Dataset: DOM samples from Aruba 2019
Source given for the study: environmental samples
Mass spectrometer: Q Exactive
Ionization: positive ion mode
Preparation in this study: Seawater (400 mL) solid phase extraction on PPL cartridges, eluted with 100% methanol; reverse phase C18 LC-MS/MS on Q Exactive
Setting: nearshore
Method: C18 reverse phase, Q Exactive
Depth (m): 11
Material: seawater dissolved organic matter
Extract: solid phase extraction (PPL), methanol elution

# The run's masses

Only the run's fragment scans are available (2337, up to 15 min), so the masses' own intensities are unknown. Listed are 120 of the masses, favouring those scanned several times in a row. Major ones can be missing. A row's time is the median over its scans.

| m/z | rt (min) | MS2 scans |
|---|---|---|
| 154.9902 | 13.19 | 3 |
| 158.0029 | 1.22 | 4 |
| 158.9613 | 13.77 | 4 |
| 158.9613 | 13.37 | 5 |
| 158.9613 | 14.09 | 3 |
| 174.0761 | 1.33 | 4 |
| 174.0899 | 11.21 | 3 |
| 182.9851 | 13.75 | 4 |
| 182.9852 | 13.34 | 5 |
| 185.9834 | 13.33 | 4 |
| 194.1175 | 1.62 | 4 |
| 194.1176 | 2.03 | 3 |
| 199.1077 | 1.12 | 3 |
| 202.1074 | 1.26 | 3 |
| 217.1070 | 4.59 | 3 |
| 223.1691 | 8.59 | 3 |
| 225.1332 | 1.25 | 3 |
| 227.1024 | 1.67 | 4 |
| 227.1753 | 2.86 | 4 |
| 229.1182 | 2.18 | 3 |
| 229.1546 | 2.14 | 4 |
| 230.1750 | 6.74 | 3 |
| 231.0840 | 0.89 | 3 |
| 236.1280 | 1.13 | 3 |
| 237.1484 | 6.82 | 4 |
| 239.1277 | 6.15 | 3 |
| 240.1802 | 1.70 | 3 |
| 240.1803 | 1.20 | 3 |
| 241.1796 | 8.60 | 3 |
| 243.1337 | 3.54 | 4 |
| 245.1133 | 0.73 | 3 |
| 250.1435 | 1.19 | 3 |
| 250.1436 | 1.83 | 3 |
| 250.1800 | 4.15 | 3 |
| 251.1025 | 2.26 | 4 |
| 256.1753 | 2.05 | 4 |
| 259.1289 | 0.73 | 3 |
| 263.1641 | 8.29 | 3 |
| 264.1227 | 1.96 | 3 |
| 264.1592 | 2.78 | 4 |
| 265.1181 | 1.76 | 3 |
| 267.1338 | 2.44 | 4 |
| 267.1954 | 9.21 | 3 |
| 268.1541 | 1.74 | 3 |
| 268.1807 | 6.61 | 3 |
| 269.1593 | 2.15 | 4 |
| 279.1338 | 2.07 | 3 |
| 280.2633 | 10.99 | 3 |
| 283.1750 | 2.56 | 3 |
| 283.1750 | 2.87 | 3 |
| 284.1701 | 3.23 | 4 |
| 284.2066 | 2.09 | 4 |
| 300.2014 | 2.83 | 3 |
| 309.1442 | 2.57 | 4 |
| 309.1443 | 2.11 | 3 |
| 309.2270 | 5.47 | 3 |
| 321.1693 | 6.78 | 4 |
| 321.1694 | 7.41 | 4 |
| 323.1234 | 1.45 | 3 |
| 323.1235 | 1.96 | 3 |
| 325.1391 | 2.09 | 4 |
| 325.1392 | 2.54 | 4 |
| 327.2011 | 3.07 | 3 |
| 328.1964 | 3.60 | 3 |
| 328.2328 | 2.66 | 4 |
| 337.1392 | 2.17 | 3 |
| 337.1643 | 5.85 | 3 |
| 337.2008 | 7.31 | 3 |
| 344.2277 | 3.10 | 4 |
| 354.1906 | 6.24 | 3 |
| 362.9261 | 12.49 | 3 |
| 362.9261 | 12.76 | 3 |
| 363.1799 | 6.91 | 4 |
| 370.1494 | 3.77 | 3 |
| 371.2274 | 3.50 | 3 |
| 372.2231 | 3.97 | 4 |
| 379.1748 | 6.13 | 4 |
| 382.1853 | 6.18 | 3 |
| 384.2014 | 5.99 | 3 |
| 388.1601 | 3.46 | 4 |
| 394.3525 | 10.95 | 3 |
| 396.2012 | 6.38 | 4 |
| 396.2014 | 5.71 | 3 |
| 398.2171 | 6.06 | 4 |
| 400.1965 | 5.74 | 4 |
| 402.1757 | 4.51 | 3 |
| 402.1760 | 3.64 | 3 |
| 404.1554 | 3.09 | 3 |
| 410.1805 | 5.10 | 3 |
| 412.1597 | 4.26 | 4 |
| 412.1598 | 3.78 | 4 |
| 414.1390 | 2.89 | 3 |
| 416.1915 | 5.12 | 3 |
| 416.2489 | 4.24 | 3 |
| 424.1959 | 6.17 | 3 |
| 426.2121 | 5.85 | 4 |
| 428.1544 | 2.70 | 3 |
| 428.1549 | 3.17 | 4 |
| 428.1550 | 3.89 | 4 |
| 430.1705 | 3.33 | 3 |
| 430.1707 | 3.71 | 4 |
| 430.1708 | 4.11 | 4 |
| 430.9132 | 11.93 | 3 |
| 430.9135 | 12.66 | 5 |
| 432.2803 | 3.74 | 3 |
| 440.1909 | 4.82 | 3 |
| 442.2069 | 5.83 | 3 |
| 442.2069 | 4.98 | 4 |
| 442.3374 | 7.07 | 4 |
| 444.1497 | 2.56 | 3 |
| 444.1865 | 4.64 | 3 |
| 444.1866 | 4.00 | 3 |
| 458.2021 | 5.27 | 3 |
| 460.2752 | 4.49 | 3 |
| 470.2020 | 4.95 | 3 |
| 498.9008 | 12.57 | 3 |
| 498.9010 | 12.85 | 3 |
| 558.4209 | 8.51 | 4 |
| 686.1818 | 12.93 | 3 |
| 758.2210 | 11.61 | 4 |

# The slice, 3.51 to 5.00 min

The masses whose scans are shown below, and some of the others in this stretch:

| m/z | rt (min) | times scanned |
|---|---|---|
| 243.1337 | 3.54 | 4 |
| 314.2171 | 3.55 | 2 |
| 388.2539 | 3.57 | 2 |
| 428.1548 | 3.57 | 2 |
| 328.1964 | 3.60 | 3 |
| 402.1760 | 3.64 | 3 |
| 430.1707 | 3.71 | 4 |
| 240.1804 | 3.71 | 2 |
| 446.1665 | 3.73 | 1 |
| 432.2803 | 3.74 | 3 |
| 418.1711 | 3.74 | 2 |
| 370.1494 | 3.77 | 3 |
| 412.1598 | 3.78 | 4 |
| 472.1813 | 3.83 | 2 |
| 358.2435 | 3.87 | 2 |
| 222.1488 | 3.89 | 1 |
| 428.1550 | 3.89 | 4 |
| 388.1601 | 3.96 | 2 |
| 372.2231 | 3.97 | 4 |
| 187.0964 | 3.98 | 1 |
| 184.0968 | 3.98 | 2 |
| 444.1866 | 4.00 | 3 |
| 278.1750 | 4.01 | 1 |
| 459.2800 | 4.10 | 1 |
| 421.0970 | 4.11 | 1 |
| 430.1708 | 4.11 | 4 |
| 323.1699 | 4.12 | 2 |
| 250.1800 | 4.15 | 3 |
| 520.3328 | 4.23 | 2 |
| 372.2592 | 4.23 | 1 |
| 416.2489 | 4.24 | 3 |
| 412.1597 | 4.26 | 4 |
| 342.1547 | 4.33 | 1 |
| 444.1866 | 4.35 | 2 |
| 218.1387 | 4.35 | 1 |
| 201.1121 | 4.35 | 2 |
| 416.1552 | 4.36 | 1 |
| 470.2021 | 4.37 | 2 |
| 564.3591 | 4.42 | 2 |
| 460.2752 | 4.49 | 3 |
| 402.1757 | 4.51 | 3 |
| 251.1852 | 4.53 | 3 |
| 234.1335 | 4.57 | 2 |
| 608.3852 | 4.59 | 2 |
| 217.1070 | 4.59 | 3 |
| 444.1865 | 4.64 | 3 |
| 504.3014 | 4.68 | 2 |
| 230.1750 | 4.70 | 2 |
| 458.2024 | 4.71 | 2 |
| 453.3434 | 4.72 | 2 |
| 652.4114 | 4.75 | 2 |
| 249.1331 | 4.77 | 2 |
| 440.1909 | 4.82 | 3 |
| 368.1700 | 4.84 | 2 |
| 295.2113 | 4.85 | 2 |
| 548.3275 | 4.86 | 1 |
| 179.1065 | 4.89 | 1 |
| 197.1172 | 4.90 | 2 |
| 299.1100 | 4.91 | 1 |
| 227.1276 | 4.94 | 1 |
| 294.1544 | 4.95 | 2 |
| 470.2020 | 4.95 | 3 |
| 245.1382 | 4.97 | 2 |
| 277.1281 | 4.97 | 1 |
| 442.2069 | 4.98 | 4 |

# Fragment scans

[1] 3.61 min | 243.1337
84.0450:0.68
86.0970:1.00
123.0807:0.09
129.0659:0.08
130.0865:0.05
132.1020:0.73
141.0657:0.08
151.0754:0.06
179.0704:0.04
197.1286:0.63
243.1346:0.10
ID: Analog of Pyroglutamylvaline (CC(C)C(NC(=O)C1CCC(=O)N1)C(=O)O); mass difference +14.0157, +CH2. Ion C11H19N2O4+, neutral C11H18N2O4. Treat the relationship as a lead only.
Fragment ions:
243.1346 C11H19N2O4+ (precursor)
197.1286 C10H17N2O2+ (CH2O2 lost)
132.1020 C6H14NO2+
130.0865 C6H12NO2+
129.0659 C5H9N2O2+
86.0970 C5H12N+
84.0450 C4H6NO+

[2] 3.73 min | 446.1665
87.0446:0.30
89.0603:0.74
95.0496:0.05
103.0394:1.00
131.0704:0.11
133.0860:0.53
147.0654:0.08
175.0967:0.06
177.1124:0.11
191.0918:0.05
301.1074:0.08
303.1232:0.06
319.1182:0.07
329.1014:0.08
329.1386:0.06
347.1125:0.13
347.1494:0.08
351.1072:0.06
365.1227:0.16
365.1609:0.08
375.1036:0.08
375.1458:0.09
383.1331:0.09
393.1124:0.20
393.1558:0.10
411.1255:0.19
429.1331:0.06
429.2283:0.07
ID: Ion C19H28NO11+, likely [M+NH4]+ of C19H24O11; structure open.
Fragment ions:
383.1331 C18H23O9+ (CH5NO2 lost)
365.1227 C18H21O8+
351.1072 C17H19O8+
347.1125 C18H19O7+
329.1014 C18H17O6+
319.1182 C17H19O6+
303.1232 C17H19O5+
301.1074 C17H17O5+
191.0918 C8H15O5+
177.1124 C8H17O4+
175.0967 C8H15O4+
147.0654 C6H11O4+
133.0860 C6H13O3+
131.0704 C6H11O3+
103.0394 C4H7O3+
95.0496 C6H7O+
89.0603 C4H9O2+
87.0446 C4H7O2+

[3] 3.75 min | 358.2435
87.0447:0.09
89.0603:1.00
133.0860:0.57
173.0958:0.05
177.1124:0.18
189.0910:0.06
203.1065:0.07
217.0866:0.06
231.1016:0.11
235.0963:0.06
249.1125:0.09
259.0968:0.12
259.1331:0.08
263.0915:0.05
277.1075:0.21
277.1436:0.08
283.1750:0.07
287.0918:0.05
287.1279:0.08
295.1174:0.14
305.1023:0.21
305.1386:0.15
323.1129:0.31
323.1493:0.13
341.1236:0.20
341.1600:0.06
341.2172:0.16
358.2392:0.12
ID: Ion C15H36NO8+, likely [M+NH4]+ of C15H32O8; structure open. Class: Organooxygen compounds.
Fragment ions:
341.2172 C15H33O8+ (NH3 lost)
283.1750 C12H27O7+ (C3H9NO lost)
189.0910 C12H13O2+
177.1124 C8H17O4+
173.0958 C12H13O+
133.0860 C6H13O3+
89.0603 C4H9O2+
87.0447 C4H7O2+
Structure candidates for C15H32O8 [M+NH4]+, most likely first:
COCCOCCOCCOCCOCCOCCOCCO, p=0.08
OCCCOCCOCCOCCOCCOCCOCCO, p=0.05
other, p=0.87

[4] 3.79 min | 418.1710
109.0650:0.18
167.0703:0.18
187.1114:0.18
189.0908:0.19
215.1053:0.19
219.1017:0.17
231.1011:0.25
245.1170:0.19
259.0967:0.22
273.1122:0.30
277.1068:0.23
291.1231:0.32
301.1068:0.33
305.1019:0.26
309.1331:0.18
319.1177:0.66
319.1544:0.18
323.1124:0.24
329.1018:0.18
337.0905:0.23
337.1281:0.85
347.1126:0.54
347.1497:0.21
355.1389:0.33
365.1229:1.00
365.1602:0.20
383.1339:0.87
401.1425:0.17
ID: Ion C18H28NO10+, likely [M+NH4]+ of C18H24O10; structure open.
Fragment ions:
383.1339 C18H23O9+ (H2O + NH3 lost)
365.1229 C18H21O8+ (2 H2O + NH3 lost)
355.1389 C17H23O8+ (CH5NO2 lost)
347.1126 C18H19O7+
337.1281 C17H21O7+
329.1018 C18H17O6+
323.1124 C16H19O7+
319.1177 C17H19O6+
309.1331 C16H21O6+
305.1019 C16H17O6+
301.1068 C17H17O5+
291.1231 C16H19O5+
277.1068 C15H17O5+
273.1122 C16H17O4+
259.0967 C15H15O4+
245.1170 C15H17O3+
219.1017 C13H15O3+
189.0908 C12H13O2+
187.1114 C13H15O+
167.0703 C9H11O3+
109.0650 C7H9O+

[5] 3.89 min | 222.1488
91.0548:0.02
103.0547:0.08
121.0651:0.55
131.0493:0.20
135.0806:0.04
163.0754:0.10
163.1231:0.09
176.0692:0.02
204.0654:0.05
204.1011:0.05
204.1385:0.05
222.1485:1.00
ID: Tentatively [(2S)-1-methoxy-1-oxo-3-phenylpropan-2-yl]-trimethylazanium, COC(=O)C(Cc1ccccc1)[N+](C)(C)C (C13H20NO2, [M]+).
Fragment ions:
222.1485 C13H20NO2+ (precursor)
204.1385 C13H18NO+ (H2O lost)
163.0754 C10H11O2+ (C3H9N lost)
135.0806 C9H11O+ (C4H9NO lost)
121.0651 C8H9O+
103.0547 C8H7+
91.0548 C7H7+
Structure candidates for C13H20NO2 [M]+, most likely first:
[(2S)-1-methoxy-1-oxo-3-phenylpropan-2-yl]-trimethylazanium, COC(=O)C(Cc1ccccc1)[N+](C)(C)C, p=0.68
other, p=0.32

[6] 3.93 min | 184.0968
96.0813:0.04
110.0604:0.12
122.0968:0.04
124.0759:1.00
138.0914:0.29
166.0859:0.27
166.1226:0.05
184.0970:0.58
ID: The ion is C9H14NO3+.
Fragment ions:
184.0970 C9H14NO3+ (precursor)
166.0859 C9H12NO2+ (H2O lost)
138.0914 C8H12NO+ (CH2O2 lost)
124.0759 C7H10NO+ (C2H4O2 lost)
122.0968 C8H12N+ (CH2O3 lost)
110.0604 C6H8NO+ (C3H6O2 lost)
96.0813 C6H10N+ (C3H4O3 lost)

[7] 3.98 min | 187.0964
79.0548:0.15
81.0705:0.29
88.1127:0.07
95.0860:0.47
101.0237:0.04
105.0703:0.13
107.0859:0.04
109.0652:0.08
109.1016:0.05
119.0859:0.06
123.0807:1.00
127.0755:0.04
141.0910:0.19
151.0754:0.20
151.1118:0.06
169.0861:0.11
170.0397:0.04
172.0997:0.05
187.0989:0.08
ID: The ion is C9H15O4+.
Fragment ions:
187.0989 C9H15O4+ (precursor)
169.0861 C9H13O3+ (H2O lost)
151.0754 C9H11O2+ (2 H2O lost)
141.0910 C8H13O2+ (CH2O2 lost)
127.0755 C7H11O2+ (C2H4O2 lost)
123.0807 C8H11O+ (CH2O2 + H2O lost)
109.1016 C8H13+ (CH2O4 lost)
109.0652 C7H9O+ (C2H6O3 lost)
107.0859 C8H11+ (CH4O4 lost)
105.0703 C8H9+
101.0237 C4H5O3+ (C5H10O lost)
95.0860 C7H11+ (C2H4O4 lost)
81.0705 C6H9+
79.0548 C6H7+

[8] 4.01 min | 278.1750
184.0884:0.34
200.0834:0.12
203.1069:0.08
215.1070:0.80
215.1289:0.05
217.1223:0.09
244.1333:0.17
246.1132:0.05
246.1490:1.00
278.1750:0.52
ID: Ion C16H24NO3+, likely [M+H]+ of C16H23NO3; structure open.
Fragment ions:
278.1750 C16H24NO3+ (precursor)
246.1490 C15H20NO2+ (CH4O lost)
244.1333 C15H18NO2+
217.1223 C14H17O2+ (C2H7NO lost)
215.1070 C14H15O2+
203.1069 C13H15O2+ (C3H9NO lost)
200.0834 C13H12O2+•
184.0884 C13H12O+•

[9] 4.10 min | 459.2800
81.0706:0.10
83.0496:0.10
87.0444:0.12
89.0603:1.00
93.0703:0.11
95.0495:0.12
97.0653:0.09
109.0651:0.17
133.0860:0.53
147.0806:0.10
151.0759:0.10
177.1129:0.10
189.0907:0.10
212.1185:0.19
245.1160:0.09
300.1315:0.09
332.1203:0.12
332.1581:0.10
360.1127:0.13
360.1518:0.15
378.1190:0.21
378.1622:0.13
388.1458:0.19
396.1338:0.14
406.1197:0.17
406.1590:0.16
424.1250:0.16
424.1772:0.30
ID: Likely decaethylene glycol, OCCOCCOCCOCCOCCOCCOCCOCCOCCOCCO (C20H42O11, [M+H]+). Class: Organooxygen compounds.
Fragment ions:
189.0907 C12H13O2+
177.1129 C8H17O4+ (*CCOCCOCCOCCO)
151.0759 C9H11O2+
147.0806 C10H11O+
133.0860 C6H13O3+ (*CCOCCOCCO)
109.0651 C7H9O+
97.0653 C6H9O+
95.0495 C6H7O+
93.0703 C7H9+
89.0603 C4H9O2+ (*CCOCCO)
87.0444 C4H7O2+
83.0496 C5H7O+
81.0706 C6H9+
Structure candidates for C20H42O11 [M+H]+, most likely first:
decaethylene glycol, OCCOCCOCCOCCOCCOCCOCCOCCOCCOCCO, p=0.83
other, p=0.17

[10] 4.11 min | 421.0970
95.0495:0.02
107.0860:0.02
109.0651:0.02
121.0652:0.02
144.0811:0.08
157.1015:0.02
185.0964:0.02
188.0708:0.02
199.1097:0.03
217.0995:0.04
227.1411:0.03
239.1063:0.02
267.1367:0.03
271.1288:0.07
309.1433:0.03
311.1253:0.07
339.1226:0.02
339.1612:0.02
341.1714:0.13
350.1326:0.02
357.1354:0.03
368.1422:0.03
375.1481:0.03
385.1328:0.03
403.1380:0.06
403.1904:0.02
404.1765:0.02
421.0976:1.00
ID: Small ions: 157.1015 C12H13+, 144.0811 C10H10N+, 121.0652 C8H9O+, 109.0651 C7H9O+, 107.0860 C8H11+, 95.0495 C6H7O+. No formula scored well. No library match.

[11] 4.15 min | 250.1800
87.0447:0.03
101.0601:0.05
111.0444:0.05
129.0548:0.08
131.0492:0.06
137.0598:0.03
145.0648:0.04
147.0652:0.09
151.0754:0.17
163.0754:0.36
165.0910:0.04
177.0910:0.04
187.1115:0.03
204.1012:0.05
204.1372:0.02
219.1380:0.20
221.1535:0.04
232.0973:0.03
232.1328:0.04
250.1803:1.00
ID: The ion is C15H24NO2+.
Fragment ions:
250.1803 C15H24NO2+ (precursor)
221.1535 C14H21O2+ (CH3N lost)
219.1380 C14H19O2+ (CH5N lost)
187.1115 C13H15O+
177.0910 C11H13O2+ (C4H11N lost)
165.0910 C10H13O2+ (C5H11N lost)
163.0754 C10H11O2+ (C5H13N lost)
151.0754 C9H11O2+ (C6H13N lost)
137.0598 C8H9O2+
131.0492 C9H7O+
111.0444 C6H7O2+
101.0601 C5H9O2+
87.0447 C4H7O2+

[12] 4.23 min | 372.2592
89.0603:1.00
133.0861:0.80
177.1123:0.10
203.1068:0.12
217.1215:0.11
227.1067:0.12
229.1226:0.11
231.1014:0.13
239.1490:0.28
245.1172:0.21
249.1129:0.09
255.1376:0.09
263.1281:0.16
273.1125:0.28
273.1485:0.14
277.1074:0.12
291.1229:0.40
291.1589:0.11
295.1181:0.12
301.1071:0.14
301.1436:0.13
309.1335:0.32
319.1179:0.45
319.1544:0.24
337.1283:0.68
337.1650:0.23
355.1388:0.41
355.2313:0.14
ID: Ion C16H38NO8+, likely [M+NH4]+ of C16H34O8; structure open. Much of the strong signal is not assigned to this ion.

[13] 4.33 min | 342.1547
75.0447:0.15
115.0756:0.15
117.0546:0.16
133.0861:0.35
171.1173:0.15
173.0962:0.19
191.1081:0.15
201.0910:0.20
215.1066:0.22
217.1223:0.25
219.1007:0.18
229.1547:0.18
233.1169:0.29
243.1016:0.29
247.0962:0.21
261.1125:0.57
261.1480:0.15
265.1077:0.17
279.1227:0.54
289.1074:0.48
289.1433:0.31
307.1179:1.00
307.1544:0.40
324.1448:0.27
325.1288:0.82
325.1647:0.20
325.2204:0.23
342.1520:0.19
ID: The ion is C16H24NO7+.
Fragment ions:
342.1520 C16H24NO7+ (precursor)
325.1288 C16H21O7+ (NH3 lost)
324.1448 C16H22NO6+ (H2O lost)
307.1179 C16H19O6+ (H2O + NH3 lost)
289.1074 C16H17O5+ (2 H2O + NH3 lost)
279.1227 C15H19O5+ (CH5NO2 lost)
265.1077 C14H17O5+ (C2H7NO2 lost)
261.1125 C15H17O4+
247.0962 C14H15O4+
243.1016 C15H15O3+
233.1169 C14H17O3+
217.1223 C14H17O2+
215.1066 C14H15O2+
201.0910 C13H13O2+
173.0962 C12H13O+
171.1173 C13H15+
133.0861 C6H13O3+
117.0546 C5H9O3+
115.0756 C6H11O2+
75.0447 C3H7O2+

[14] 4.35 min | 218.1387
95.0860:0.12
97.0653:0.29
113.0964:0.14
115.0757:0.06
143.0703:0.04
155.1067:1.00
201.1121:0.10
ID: The ion is C10H20NO4+.
Fragment ions:
201.1121 C10H17O4+ (NH3 lost)
155.1067 C9H15O2+ (CH5NO2 lost)
143.0703 C7H11O3+ (C3H9NO lost)
115.0757 C6H11O2+
113.0964 C7H13O+
97.0653 C6H9O+
95.0860 C7H11+

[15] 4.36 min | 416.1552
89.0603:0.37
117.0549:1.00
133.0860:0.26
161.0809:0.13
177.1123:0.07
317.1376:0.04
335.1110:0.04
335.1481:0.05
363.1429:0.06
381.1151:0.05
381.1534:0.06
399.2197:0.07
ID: Ion C18H26NO10+, likely [M+NH4]+ of C18H22O10; structure open.
Fragment ions:
177.1123 C8H17O4+
161.0809 C7H13O4+
133.0860 C6H13O3+
117.0549 C5H9O3+
89.0603 C4H9O2+

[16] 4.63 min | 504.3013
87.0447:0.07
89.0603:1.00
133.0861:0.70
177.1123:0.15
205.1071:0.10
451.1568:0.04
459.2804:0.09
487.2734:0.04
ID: Ion C21H46NO12+, likely [M+NH4]+ of C21H42O12; structure open. Class: Carboxylic acids and derivatives.
Fragment ions:
459.2804 C20H43O11+ (CH3NO lost)
205.1071 C9H17O5+
177.1123 C8H17O4+
133.0861 C6H13O3+
89.0603 C4H9O2+
87.0447 C4H7O2+
Structure candidates for C21H42O12 [M+NH4]+, most likely first:
O=C(O)CCOCCOCCOCCOCCOCCOCCOCCOCCOCCO, p=0.15
COC(=O)COCCOCCOCCOCCOCCOCCOCCOCCOCCO, p=0.07
other, p=0.78

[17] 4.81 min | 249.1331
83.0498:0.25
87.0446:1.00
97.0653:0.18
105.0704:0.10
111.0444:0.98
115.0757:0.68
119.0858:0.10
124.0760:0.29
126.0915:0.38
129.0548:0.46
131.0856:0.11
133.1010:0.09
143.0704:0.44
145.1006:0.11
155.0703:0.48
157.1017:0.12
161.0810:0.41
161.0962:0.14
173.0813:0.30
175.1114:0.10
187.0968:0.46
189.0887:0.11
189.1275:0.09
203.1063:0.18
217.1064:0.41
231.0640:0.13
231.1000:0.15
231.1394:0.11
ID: Ion C11H21O6+, likely [M+H]+ of C11H20O6; structure open.
Fragment ions:
217.1064 C10H17O5+ (CH4O lost)
187.0968 C9H15O4+ (C2H6O2 lost)
173.0813 C8H13O4+ (C3H8O2 lost)
161.0810 C7H13O4+ (C4H8O2 lost)
155.0703 C8H11O3+
143.0704 C7H11O3+
133.1010 C10H13+
131.0856 C10H11+
129.0548 C6H9O3+
119.0858 C9H11+
115.0757 C6H11O2+
111.0444 C6H7O2+
105.0704 C8H9+
97.0653 C6H9O+
87.0446 C4H7O2+
83.0498 C5H7O+

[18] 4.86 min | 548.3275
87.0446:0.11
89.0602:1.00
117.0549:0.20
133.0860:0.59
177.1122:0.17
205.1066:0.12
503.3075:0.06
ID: Ion C23H50NO13+, likely [M+NH4]+ of C23H46O13; structure open. Class: Carboxylic acids and derivatives.
Fragment ions:
503.3075 C22H47O12+ (CH3NO lost)
205.1066 C9H17O5+
177.1122 C8H17O4+
133.0860 C6H13O3+
117.0549 C5H9O3+
89.0602 C4H9O2+
87.0446 C4H7O2+
Structure candidates for C23H46O13 [M+NH4]+, most likely first:
O=C(O)CCOCCOCCOCCOCCOCCOCCOCCOCCOCCOCCO, p=0.20
COC(=O)COCCOCCOCCOCCOCCOCCOCCOCCOCCOCCO, p=0.12
O=COCCOCCOCCOCCOCCOCCOCCOCCOCCOCCOCCO (in silico), p=0.11
other, p=0.57

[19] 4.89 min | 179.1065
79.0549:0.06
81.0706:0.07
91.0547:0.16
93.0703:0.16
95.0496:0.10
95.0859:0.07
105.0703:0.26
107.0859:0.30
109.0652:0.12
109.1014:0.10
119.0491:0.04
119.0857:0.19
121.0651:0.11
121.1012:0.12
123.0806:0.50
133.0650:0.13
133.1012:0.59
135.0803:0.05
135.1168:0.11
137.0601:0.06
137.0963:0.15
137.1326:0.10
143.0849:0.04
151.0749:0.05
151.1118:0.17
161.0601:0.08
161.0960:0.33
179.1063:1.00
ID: The ion is C11H15O2+.
Fragment ions:
179.1063 C11H15O2+ (precursor)
161.0960 C11H13O+ (H2O lost)
151.1118 C10H15O+ (CO lost)
151.0749 C9H11O2+ (C2H4 lost)
143.0849 C11H11+ (2 H2O lost)
137.0963 C9H13O+ (C2H2O lost)
137.0601 C8H9O2+ (C3H6 lost)
135.1168 C10H15+ (CO2 lost)
135.0803 C9H11O+ (C2H4O lost)
133.1012 C10H13+ (CH2O2 lost)
133.0650 C9H9O+ (C2H6O lost)
123.0806 C8H11O+ (C3H4O lost)
121.1012 C9H13+ (C2H2O2 lost)
121.0651 C8H9O+ (C3H6O lost)
119.0857 C9H11+ (C2H4O2 lost)
119.0491 C8H7O+ (C3H8O lost)
109.1014 C8H13+ (C3H2O2 lost)
109.0652 C7H9O+ (C4H6O lost)
107.0859 C8H11+ (C3H4O2 lost)
105.0703 C8H9+ (C3H6O2 lost)
95.0859 C7H11+ (C4H4O2 lost)
95.0496 C6H7O+ (C5H8O lost)
93.0703 C7H9+ (C4H6O2 lost)
91.0547 C7H7+ (C4H8O2 lost)
81.0706 C6H9+ (C5H6O2 lost)
79.0549 C6H7+

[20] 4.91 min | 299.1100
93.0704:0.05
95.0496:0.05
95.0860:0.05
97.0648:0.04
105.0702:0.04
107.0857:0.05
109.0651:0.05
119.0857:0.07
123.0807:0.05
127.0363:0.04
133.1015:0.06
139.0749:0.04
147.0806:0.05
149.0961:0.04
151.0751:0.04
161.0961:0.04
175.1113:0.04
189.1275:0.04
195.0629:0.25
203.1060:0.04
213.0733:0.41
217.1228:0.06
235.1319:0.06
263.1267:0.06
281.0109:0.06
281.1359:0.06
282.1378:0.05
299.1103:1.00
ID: Ion C12H20NaO7+, likely [M+Na]+ of C12H20O7; structure open.
Fragment ions:
299.1103 C12H20NaO7+ (precursor)
213.0733 C8H14NaO5+ (C4H6O2 lost)
195.0629 C8H12NaO4+
161.0961 C11H13O+
151.0751 C9H11O2+
149.0961 C10H13O+
147.0806 C10H11O+
139.0749 C8H11O2+
133.1015 C10H13+
127.0363 C4H8NaO3+
123.0807 C8H11O+
119.0857 C9H11+
109.0651 C7H9O+
107.0857 C8H11+
105.0702 C8H9+
97.0648 C6H9O+
95.0860 C7H11+
95.0496 C6H7O+
93.0704 C7H9+
Structure candidates for C12H20O7 [M+Na]+, most likely first:
3R-[3R-(3R-Hydroxybutyryloxy)-butyryloxy)buteric acid, CC(O)CC(=O)OC(C)CC(=O)OC(C)CC(=O)O, p=0.49
other, p=0.51

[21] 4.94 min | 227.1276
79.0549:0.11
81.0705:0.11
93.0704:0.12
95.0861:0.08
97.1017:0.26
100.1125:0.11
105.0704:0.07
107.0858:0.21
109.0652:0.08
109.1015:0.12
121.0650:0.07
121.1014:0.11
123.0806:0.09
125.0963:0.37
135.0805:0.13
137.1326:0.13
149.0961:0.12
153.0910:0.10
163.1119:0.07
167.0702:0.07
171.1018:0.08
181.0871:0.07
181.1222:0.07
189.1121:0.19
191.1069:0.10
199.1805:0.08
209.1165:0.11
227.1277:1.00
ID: The ion is C12H19O4+.
Fragment ions:
227.1277 C12H19O4+ (precursor)
209.1165 C12H17O3+ (H2O lost)
191.1069 C12H15O2+ (2 H2O lost)
189.1121 C9H17O4+ (C3H2 lost)
181.1222 C11H17O2+ (CH2O2 lost)
181.0871 C10H13O3+ (C2H6O lost)
171.1018 C9H15O3+ (C3H4O lost)
167.0702 C9H11O3+ (C3H8O lost)
163.1119 C11H15O+ (CH2O2 + H2O lost)
153.0910 C9H13O2+ (C3H6O2 lost)
149.0961 C10H13O+ (C2H6O3 lost)
137.1326 C10H17+ (C2H2O4 lost)
135.0805 C9H11O+ (C3H8O3 lost)
125.0963 C8H13O+
123.0806 C8H11O+
121.1014 C9H13+
121.0650 C8H9O+
109.1015 C8H13+
109.0652 C7H9O+
107.0858 C8H11+
105.0704 C8H9+
97.1017 C7H13+
95.0861 C7H11+
93.0704 C7H9+
81.0705 C6H9+
79.0549 C6H7+

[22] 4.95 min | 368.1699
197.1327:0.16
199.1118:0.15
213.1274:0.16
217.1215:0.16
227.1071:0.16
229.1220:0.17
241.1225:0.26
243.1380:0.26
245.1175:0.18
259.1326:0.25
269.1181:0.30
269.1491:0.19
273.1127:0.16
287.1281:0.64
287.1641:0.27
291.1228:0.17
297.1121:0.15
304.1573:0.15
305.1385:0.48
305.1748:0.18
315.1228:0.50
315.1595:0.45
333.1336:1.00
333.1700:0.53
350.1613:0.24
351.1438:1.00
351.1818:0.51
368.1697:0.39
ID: The ion is C18H26NO7+.
Fragment ions:
368.1697 C18H26NO7+ (precursor)
351.1438 C18H23O7+ (NH3 lost)
333.1336 C18H21O6+ (H2O + NH3 lost)
315.1228 C18H19O5+ (2 H2O + NH3 lost)
305.1385 C17H21O5+ (CH5NO2 lost)
297.1121 C18H17O4+
291.1228 C16H19O5+ (C2H7NO2 lost)
287.1281 C17H19O4+
273.1127 C16H17O4+
269.1181 C17H17O3+
259.1326 C16H19O3+
245.1175 C15H17O3+
243.1380 C16H19O2+
241.1225 C16H17O2+
229.1220 C15H17O2+
227.1071 C15H15O2+
213.1274 C15H17O+
199.1118 C14H15O+
197.1327 C15H17+

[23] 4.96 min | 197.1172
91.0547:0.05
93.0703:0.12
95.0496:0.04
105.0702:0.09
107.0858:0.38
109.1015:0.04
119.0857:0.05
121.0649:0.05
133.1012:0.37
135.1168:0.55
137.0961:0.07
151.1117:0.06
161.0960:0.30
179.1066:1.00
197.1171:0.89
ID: Loliolide, C11H16O3, [M+H]+, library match (level 2). SMILES C1(O)CC(C)(C)C2=CC(=O)OC2(C)C1. Compound class: Organoheterocyclic compounds > Benzofurans.
Fragment ions:
197.1171 C11H17O3+ (precursor)
179.1066 C11H15O2+ (H2O lost)
161.0960 C11H13O+ (2 H2O lost)
151.1117 C10H15O+ (CH2O2 lost)
137.0961 C9H13O+ (C2H4O2 lost)
135.1168 C10H15+ (CH2O3 lost)
133.1012 C10H13+ (CH2O2 + H2O lost)
121.0649 C8H9O+ (C3H8O2 lost)
119.0857 C9H11+ (C2H6O3 lost)
109.1015 C8H13+ (C3H4O3 lost)
107.0858 C8H11+ (C3H6O3 lost)
105.0702 C8H9+ (C3H8O3 lost)
95.0496 C6H7O+
93.0703 C7H9+
91.0547 C7H7+

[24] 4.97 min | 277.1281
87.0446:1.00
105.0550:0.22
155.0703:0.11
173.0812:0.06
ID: Appears at about the same time as scan 20, and together they fit one molecule, C12H20O7, as [M+Na]+ there and [M+H]+ here. So this ion is probably C12H21O7+.
Fragment ions:
173.0812 C8H13O4+
155.0703 C8H11O3+
105.0550 C4H9O3+
87.0446 C4H7O2+
Structure candidates, most likely first:
3R-[3R-(3R-Hydroxybutyryloxy)-butyryloxy)buteric acid, CC(O)CC(=O)OC(C)CC(=O)OC(C)CC(=O)O as [M+H]+, p=0.43
CC(O)CC(=O)OCC(O)C(O)COC(=O)CC(C)O as [M+H-H2O]+, p=0.04
other, p=0.53

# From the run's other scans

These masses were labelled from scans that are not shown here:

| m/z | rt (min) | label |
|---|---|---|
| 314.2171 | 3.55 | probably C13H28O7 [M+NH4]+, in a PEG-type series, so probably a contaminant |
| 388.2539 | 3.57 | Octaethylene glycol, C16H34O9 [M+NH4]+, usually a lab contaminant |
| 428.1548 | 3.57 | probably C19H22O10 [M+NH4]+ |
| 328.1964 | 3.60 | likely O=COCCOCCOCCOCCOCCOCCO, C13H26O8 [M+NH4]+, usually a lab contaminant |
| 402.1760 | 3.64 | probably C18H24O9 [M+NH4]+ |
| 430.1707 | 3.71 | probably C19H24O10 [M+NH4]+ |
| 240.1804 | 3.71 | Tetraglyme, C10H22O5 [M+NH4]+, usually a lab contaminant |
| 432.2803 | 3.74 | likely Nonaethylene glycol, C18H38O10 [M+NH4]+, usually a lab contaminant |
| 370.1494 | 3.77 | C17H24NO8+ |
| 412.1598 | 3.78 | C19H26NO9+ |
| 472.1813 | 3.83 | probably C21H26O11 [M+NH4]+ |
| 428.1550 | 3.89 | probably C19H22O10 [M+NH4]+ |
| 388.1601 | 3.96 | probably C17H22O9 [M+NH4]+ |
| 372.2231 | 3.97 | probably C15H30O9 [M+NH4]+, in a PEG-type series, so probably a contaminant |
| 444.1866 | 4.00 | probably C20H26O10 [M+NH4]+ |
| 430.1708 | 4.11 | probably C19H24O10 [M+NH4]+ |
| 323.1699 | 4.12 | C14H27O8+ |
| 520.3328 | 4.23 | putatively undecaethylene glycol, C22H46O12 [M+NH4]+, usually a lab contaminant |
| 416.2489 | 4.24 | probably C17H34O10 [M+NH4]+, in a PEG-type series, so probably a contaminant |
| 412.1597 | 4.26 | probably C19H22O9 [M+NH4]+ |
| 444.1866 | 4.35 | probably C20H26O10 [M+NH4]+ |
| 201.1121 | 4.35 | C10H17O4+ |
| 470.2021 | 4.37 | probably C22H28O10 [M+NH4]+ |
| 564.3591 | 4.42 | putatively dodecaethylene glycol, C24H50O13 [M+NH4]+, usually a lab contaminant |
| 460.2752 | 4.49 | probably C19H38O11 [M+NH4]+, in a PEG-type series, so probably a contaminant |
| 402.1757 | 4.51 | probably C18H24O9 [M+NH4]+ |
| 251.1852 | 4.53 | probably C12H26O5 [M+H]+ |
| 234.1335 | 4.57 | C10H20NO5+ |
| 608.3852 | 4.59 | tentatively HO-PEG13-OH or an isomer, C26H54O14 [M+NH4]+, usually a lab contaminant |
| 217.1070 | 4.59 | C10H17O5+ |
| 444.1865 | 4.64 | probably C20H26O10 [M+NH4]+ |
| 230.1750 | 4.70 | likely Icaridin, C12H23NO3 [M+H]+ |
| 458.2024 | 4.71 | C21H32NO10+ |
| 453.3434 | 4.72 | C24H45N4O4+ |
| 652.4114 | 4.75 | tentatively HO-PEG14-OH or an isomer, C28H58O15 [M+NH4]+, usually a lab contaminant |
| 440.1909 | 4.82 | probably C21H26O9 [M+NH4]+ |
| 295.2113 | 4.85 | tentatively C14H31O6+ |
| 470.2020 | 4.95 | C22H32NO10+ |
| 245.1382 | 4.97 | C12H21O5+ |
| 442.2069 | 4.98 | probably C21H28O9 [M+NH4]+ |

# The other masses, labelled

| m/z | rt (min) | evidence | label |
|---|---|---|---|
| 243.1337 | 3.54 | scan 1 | C11H19N2O4+ |
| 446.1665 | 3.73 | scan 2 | probably C19H24O11 [M+NH4]+ |
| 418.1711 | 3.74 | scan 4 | probably C18H24O10 [M+NH4]+ |
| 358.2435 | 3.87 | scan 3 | probably C15H32O8 [M+NH4]+, in a PEG-type series, so probably a contaminant |
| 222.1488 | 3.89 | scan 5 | tentatively [(2S)-1-methoxy-1-oxo-3-phenylpropan-2-yl]-trimethylazanium, C13H20NO2 [M]+ |
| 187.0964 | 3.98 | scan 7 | C9H15O4+ |
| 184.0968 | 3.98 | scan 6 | C9H14NO3+ |
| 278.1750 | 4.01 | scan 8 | probably C16H23NO3 [M+H]+ |
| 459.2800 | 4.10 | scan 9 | likely decaethylene glycol, C20H42O11 [M+H]+, usually a lab contaminant |
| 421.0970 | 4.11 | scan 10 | not assigned |
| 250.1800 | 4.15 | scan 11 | C15H24NO2+ |
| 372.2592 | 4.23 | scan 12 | probably C16H34O8 [M+NH4]+ (the spectrum may be mixed) |
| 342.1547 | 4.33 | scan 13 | C16H24NO7+ |
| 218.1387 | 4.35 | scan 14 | C10H20NO4+ |
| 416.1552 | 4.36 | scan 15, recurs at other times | probably C18H22O10 [M+NH4]+ (perhaps background, or a peak's tail) |
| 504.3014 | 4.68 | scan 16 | probably C21H42O12 [M+NH4]+, in a PEG-type series, so probably a contaminant |
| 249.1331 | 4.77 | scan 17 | probably C11H20O6 [M+H]+ |
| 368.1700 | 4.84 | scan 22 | C18H26NO7+ |
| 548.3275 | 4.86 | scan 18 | probably C23H46O13 [M+NH4]+, in a PEG-type series, so probably a contaminant |
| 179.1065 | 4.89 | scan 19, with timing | probably [M+H-H2O]+ of the molecule that gives 197.1172 (putatively Loliolide) |
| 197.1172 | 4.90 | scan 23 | putatively Loliolide, C11H16O3 [M+H]+ |
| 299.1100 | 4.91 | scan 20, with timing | probably [M+Na]+ of the molecule that gives 277.1281 (C12H20O7) |
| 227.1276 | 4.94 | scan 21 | C12H19O4+ |
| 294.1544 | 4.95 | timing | probably [M+NH4]+ of the molecule that gives 277.1281 (C12H20O7) |
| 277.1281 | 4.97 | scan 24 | probably C12H20O7 [M+H]+ |

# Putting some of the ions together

- At 4.90 min, 2 masses probably come from one molecule, putatively Loliolide (C11H16O3): 197.1172 [M+H]+ and 179.1065 [M+H-H2O]+.
- At 4.97 min, 3 masses probably come from one molecule, C12H20O7: 277.1281 [M+H]+, 299.1100 [M+Na]+ and 294.1544 [M+NH4]+.